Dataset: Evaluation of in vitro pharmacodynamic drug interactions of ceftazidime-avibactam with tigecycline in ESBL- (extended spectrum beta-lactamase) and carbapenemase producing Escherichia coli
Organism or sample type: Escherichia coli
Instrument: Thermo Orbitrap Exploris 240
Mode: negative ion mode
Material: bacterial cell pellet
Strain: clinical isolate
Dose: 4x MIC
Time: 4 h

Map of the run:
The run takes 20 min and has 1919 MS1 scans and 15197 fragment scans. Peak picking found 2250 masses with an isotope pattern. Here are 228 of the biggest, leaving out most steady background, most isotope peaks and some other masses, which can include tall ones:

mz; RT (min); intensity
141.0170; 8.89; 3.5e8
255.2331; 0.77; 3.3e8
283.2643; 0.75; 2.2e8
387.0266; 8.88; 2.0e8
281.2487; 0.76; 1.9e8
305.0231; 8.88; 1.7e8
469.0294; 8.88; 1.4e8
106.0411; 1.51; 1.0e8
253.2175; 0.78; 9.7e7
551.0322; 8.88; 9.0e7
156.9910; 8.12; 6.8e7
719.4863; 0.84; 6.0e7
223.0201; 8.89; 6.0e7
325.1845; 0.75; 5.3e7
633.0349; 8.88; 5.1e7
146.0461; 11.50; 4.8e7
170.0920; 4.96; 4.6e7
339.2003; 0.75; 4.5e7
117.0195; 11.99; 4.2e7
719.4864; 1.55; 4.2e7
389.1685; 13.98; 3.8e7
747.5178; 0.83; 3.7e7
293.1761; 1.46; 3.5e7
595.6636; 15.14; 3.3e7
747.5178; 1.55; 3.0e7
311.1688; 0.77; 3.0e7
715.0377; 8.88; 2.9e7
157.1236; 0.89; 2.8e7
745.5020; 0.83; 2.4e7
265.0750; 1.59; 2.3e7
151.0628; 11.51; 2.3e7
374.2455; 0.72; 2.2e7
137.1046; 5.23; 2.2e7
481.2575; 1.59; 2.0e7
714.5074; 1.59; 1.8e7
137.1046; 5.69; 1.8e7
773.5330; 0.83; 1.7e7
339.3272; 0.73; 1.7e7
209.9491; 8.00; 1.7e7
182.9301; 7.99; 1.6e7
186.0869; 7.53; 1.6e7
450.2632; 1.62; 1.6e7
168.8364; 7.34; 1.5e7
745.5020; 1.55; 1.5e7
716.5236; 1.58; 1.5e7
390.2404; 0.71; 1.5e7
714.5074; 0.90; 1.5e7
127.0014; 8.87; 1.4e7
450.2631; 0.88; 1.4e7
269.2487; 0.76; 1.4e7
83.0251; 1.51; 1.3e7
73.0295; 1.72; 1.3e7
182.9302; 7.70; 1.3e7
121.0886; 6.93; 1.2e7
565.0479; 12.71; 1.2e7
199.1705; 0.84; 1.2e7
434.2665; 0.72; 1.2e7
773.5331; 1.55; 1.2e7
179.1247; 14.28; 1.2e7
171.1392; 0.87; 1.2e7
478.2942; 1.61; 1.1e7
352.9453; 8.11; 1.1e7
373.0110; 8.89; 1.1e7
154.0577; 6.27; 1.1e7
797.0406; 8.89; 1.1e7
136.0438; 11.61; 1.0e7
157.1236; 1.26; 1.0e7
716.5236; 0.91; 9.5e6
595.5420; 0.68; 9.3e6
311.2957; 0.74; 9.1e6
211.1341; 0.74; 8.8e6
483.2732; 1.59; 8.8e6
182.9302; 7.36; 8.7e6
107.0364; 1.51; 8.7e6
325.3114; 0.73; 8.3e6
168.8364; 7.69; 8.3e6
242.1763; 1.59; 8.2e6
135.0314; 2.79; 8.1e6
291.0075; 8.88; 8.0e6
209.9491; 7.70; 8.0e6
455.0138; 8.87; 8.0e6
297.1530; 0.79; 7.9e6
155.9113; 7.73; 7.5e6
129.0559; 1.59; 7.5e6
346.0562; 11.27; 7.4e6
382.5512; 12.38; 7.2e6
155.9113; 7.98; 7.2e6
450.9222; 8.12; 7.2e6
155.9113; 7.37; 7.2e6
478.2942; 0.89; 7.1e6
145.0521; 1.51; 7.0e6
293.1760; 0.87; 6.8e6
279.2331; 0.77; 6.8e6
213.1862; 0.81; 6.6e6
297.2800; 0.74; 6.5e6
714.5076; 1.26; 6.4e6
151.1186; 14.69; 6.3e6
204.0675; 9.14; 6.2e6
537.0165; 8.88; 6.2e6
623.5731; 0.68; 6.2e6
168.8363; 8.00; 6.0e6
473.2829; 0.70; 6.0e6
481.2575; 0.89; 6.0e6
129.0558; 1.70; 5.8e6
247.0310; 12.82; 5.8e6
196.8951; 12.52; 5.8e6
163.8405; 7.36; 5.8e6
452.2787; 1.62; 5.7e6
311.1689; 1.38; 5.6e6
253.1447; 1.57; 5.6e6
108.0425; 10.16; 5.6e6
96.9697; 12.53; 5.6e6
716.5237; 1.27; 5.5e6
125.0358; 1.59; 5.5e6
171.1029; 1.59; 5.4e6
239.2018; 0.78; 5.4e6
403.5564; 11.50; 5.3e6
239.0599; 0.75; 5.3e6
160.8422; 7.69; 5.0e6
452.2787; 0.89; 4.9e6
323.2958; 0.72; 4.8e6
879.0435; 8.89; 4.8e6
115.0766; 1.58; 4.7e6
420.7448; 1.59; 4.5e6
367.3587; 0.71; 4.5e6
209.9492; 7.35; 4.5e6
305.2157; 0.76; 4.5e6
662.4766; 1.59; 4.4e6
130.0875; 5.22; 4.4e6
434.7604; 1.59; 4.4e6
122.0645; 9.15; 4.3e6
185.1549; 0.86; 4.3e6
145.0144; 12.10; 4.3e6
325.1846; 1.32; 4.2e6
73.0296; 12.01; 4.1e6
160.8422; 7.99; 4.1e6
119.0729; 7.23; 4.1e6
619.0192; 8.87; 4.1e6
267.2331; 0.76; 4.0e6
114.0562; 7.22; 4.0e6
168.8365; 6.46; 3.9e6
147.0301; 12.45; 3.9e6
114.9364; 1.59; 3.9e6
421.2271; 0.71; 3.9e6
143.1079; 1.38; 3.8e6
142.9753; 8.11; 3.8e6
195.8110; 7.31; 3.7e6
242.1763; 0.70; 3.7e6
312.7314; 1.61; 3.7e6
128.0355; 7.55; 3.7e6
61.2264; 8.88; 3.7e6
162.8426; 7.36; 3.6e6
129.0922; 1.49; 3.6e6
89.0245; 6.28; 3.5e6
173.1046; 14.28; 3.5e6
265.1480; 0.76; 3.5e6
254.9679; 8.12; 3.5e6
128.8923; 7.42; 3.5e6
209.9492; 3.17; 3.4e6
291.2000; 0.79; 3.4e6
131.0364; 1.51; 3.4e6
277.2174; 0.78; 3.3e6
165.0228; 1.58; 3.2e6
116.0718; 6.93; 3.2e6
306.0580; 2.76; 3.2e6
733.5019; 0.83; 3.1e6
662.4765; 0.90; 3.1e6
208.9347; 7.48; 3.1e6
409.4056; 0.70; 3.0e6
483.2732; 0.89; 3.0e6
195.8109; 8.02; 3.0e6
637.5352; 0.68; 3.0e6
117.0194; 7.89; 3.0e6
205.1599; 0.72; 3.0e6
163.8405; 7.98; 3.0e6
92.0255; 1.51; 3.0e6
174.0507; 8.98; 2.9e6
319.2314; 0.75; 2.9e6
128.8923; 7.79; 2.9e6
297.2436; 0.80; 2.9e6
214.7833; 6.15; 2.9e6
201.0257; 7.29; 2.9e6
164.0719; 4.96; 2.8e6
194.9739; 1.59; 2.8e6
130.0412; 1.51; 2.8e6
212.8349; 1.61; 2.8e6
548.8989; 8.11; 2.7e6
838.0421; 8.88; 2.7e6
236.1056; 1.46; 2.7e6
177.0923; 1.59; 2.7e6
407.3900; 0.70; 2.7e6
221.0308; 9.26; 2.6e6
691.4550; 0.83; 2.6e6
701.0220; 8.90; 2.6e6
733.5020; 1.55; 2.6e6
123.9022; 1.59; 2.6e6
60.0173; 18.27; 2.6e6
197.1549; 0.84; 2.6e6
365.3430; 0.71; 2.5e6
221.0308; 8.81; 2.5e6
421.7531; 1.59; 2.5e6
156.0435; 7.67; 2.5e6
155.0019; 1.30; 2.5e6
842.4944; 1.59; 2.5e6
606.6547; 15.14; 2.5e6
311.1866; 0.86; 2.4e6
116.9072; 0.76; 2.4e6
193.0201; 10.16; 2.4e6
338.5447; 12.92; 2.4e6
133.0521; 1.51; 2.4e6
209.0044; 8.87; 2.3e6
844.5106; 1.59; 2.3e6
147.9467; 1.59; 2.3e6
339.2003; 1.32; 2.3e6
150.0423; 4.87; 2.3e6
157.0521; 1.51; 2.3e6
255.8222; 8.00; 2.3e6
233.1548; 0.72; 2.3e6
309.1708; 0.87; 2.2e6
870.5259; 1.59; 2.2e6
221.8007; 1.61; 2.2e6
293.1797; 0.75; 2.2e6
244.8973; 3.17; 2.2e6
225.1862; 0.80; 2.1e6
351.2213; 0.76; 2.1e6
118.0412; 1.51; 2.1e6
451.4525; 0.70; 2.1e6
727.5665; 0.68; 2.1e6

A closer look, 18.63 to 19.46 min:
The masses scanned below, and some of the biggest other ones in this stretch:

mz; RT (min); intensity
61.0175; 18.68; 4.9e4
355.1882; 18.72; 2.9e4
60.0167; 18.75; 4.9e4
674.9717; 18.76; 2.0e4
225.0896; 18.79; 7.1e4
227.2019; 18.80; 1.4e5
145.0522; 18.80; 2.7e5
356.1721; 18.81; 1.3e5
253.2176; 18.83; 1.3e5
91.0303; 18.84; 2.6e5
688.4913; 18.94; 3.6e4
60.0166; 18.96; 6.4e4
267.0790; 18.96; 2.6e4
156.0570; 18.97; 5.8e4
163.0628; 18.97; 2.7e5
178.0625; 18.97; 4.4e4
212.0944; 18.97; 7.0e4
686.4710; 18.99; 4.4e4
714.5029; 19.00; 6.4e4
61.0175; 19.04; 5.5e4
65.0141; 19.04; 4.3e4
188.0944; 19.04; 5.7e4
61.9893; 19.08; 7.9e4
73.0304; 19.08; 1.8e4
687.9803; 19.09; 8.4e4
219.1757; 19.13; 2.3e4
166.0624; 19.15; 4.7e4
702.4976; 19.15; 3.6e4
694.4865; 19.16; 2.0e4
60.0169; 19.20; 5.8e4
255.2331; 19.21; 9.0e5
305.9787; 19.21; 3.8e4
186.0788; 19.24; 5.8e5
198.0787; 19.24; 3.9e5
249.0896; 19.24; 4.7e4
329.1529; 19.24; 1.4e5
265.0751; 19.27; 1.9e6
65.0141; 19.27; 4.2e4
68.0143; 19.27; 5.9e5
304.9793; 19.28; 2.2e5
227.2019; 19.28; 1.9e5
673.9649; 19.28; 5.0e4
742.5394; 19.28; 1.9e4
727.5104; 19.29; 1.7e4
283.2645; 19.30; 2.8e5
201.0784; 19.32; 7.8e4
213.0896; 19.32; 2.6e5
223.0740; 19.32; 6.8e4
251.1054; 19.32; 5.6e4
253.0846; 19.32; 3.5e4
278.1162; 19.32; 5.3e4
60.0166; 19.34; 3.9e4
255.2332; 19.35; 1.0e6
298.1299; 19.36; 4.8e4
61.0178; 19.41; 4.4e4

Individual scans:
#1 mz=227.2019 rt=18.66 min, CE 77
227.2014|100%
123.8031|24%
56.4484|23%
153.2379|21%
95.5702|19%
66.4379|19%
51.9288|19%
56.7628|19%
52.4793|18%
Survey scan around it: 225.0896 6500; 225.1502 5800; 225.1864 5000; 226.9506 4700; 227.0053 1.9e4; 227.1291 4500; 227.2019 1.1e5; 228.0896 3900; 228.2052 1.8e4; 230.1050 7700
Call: The ion is C14H27O2-. A better scan would help confirm this. Much of the strong signal is not assigned to this ion.

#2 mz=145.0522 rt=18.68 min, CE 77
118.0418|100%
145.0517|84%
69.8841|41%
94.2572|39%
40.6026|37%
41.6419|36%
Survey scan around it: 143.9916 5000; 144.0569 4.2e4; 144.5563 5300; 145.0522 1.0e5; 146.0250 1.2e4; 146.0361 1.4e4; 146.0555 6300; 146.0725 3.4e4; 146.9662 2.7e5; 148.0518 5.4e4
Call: Precursor loses HCN to 118.0418. The ion is C7H5N4-. A better scan would help confirm this.

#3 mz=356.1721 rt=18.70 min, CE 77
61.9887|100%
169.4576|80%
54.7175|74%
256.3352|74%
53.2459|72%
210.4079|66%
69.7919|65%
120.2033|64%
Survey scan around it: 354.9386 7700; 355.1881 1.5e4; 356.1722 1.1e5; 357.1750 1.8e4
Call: Best ion formula, uncertain: C17H26NO7-. A better scan would help confirm this. Much of the strong signal is not assigned to this ion.

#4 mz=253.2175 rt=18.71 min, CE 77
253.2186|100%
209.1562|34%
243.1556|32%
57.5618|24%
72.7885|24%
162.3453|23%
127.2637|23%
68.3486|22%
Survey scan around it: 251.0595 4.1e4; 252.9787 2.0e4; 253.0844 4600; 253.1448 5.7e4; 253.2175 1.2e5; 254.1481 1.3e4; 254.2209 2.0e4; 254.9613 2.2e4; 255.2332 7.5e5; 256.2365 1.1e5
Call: The ion is C16H29O2-. A better scan would help confirm this. Much of the strong signal is not assigned to this ion.

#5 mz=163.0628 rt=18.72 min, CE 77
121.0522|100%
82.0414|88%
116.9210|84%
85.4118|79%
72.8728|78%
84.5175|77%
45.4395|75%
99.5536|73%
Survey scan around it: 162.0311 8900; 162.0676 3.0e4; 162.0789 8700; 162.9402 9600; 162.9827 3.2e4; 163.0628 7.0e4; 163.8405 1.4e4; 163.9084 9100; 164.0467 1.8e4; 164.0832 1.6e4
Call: Precursor loses C2H2O to 121.0522. The ion is C7H7N4O-. A better scan would help confirm this. Much of the strong signal is not assigned to this ion.

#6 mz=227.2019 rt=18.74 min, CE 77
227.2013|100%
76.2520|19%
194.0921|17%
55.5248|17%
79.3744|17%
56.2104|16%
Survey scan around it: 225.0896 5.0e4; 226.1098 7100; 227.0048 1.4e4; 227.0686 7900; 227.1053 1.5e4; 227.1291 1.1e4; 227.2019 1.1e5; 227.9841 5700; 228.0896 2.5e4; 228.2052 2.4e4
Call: The ion is C14H27O2-. A better scan would help confirm this.

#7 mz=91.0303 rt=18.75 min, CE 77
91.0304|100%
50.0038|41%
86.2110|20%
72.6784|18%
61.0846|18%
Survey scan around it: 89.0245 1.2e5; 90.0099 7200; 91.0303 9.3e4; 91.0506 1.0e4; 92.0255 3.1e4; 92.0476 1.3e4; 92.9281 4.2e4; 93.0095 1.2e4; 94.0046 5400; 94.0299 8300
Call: The ion is C5H3N2-. A better scan would help confirm this.

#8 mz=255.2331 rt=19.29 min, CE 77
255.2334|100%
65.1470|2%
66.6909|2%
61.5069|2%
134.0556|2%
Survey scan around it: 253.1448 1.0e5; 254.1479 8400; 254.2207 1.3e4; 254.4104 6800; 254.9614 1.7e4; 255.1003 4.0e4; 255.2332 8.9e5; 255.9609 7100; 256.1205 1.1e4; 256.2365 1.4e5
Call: Best ion formula, uncertain: C16H31O2-. A better scan would help confirm this.

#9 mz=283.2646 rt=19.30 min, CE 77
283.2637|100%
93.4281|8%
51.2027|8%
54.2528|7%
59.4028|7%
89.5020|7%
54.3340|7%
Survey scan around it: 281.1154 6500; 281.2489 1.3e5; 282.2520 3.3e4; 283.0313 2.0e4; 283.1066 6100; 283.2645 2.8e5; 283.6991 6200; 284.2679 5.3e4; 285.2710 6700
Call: The ion is C18H35O2-. A better scan would help confirm this.

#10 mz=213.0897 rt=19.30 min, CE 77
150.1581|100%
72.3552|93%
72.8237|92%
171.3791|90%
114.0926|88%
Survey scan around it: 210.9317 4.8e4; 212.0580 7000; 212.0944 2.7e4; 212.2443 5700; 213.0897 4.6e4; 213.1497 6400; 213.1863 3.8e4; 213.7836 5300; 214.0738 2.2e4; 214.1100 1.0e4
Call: Best ion formula, uncertain: C10H9N6-. A better scan would help confirm this. Much of the strong signal is not assigned to this ion.

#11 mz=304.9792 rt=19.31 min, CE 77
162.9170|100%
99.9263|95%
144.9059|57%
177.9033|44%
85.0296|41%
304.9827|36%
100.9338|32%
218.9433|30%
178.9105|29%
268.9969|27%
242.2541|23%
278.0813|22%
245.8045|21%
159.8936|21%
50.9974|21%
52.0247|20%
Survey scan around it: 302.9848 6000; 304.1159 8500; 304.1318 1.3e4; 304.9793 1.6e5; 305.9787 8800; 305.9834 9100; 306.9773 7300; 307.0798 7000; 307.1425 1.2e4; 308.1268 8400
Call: Reads as inorganic or metal-containing ion.

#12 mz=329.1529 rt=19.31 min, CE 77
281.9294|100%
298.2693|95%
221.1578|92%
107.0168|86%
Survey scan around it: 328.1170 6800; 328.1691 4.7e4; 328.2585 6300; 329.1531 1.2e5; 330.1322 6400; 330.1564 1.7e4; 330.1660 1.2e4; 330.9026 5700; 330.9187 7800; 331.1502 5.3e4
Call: Best ion formula, uncertain: C17H26ClO4-. A better scan would help confirm this. Much of the strong signal is not assigned to this ion.

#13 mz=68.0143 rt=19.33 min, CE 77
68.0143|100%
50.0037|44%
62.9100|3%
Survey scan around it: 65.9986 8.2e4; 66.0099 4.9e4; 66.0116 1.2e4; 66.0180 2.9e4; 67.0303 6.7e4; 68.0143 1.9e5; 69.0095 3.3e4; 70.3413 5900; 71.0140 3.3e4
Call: Precursor loses H2O to 50.0037. Likely formula C3H3NO ([M-H]-, ion C3H2NO-). A better scan would help confirm this.

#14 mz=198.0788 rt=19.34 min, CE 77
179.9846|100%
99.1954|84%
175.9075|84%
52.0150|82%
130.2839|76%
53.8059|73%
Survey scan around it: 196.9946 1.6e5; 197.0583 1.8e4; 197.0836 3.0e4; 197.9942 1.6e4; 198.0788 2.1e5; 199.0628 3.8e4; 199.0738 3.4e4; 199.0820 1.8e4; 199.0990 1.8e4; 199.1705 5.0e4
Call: The ion is C10H8N5-. A better scan would help confirm this. Much of the strong signal is not assigned to this ion.

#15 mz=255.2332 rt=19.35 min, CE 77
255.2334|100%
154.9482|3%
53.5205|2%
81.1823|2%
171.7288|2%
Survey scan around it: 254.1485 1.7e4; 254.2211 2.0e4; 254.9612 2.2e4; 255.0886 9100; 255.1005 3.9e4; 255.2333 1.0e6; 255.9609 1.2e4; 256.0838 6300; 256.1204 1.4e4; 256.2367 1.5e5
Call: The ion is C16H31O2-. A better scan would help confirm this.

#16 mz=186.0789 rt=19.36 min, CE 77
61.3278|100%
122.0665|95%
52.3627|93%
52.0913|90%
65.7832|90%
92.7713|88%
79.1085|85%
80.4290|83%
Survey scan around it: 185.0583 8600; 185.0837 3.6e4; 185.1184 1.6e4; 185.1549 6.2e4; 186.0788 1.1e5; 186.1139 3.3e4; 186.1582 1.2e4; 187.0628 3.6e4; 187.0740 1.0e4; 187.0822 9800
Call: The ion is C9H8N5-. A better scan would help confirm this. Much of the strong signal is not assigned to this ion.

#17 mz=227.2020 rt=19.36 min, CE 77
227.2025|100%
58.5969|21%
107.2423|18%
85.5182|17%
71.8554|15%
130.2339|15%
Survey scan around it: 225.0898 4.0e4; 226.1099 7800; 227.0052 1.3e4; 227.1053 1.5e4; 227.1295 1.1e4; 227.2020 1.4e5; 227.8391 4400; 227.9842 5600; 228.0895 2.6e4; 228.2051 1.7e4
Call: The ion is C14H27O2-. A better scan would help confirm this.

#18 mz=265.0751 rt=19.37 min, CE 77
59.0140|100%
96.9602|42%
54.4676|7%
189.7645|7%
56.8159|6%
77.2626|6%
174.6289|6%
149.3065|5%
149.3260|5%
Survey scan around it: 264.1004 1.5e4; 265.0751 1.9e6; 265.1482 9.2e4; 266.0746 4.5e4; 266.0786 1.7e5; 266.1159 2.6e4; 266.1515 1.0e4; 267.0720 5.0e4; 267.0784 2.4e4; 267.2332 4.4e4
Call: The ion is C10H17O6S-. A better scan would help confirm this.

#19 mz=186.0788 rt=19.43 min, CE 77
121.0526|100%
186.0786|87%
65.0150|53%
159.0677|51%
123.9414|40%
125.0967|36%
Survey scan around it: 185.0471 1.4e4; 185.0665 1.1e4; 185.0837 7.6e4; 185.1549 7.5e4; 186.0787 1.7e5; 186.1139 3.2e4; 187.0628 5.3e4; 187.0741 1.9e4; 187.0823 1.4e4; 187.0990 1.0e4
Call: The ion is C9H8N5-.

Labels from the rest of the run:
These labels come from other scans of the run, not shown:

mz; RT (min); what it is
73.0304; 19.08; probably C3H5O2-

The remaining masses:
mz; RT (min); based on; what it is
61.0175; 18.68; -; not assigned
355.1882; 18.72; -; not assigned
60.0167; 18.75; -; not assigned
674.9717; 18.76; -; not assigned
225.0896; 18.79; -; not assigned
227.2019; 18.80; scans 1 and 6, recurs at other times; probably C14H27O2- (the spectrum may be mixed) (perhaps background, or a peak's tail)
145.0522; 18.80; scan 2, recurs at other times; probably C7H5N4- (perhaps background, or a peak's tail)
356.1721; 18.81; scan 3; tentatively C17H26NO7- (the spectrum may be mixed)
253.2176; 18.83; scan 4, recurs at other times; probably C16H29O2- (the spectrum may be mixed) (perhaps background, or a peak's tail)
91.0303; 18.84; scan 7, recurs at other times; probably C5H3N2- (perhaps background, or a peak's tail)
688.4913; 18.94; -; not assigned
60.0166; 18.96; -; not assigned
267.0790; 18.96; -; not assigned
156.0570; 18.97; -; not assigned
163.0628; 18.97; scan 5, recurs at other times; probably C7H7N4O- (the spectrum may be mixed) (perhaps background, or a peak's tail)
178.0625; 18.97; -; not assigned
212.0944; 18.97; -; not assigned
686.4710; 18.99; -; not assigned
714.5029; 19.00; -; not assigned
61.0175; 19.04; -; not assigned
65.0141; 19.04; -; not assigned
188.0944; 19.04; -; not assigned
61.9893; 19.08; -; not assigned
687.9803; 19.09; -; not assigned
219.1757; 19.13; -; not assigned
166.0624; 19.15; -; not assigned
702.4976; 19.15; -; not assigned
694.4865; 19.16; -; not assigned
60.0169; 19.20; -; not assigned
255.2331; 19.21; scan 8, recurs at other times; tentatively C16H31O2- (perhaps background, or a peak's tail)
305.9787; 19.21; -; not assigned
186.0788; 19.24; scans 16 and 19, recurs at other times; probably C9H8N5- (the spectrum may be mixed) (perhaps background, or a peak's tail)
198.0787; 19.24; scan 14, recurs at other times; probably C10H8N5- (the spectrum may be mixed) (perhaps background, or a peak's tail)
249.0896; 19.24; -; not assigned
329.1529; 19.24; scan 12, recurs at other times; tentatively C17H26ClO4- (the spectrum may be mixed) (perhaps background, or a peak's tail)
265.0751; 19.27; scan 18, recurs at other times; probably C10H17O6S- (perhaps background, or a peak's tail)
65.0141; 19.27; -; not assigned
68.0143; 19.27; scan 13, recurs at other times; probably C3H3NO [M-H]- (perhaps background, or a peak's tail)
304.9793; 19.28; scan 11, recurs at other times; probably an inorganic or metal-containing ion (perhaps background, or a peak's tail)
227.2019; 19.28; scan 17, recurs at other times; probably C14H27O2- (perhaps background, or a peak's tail)
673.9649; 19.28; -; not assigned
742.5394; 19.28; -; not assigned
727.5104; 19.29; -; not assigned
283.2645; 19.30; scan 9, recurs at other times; probably C18H35O2- (perhaps background, or a peak's tail)
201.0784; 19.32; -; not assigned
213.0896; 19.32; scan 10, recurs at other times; tentatively C10H9N6- (the spectrum may be mixed) (perhaps background, or a peak's tail)
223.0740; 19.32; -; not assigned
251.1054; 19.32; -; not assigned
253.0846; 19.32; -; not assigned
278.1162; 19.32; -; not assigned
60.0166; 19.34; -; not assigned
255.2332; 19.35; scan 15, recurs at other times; probably C16H31O2- (perhaps background, or a peak's tail)
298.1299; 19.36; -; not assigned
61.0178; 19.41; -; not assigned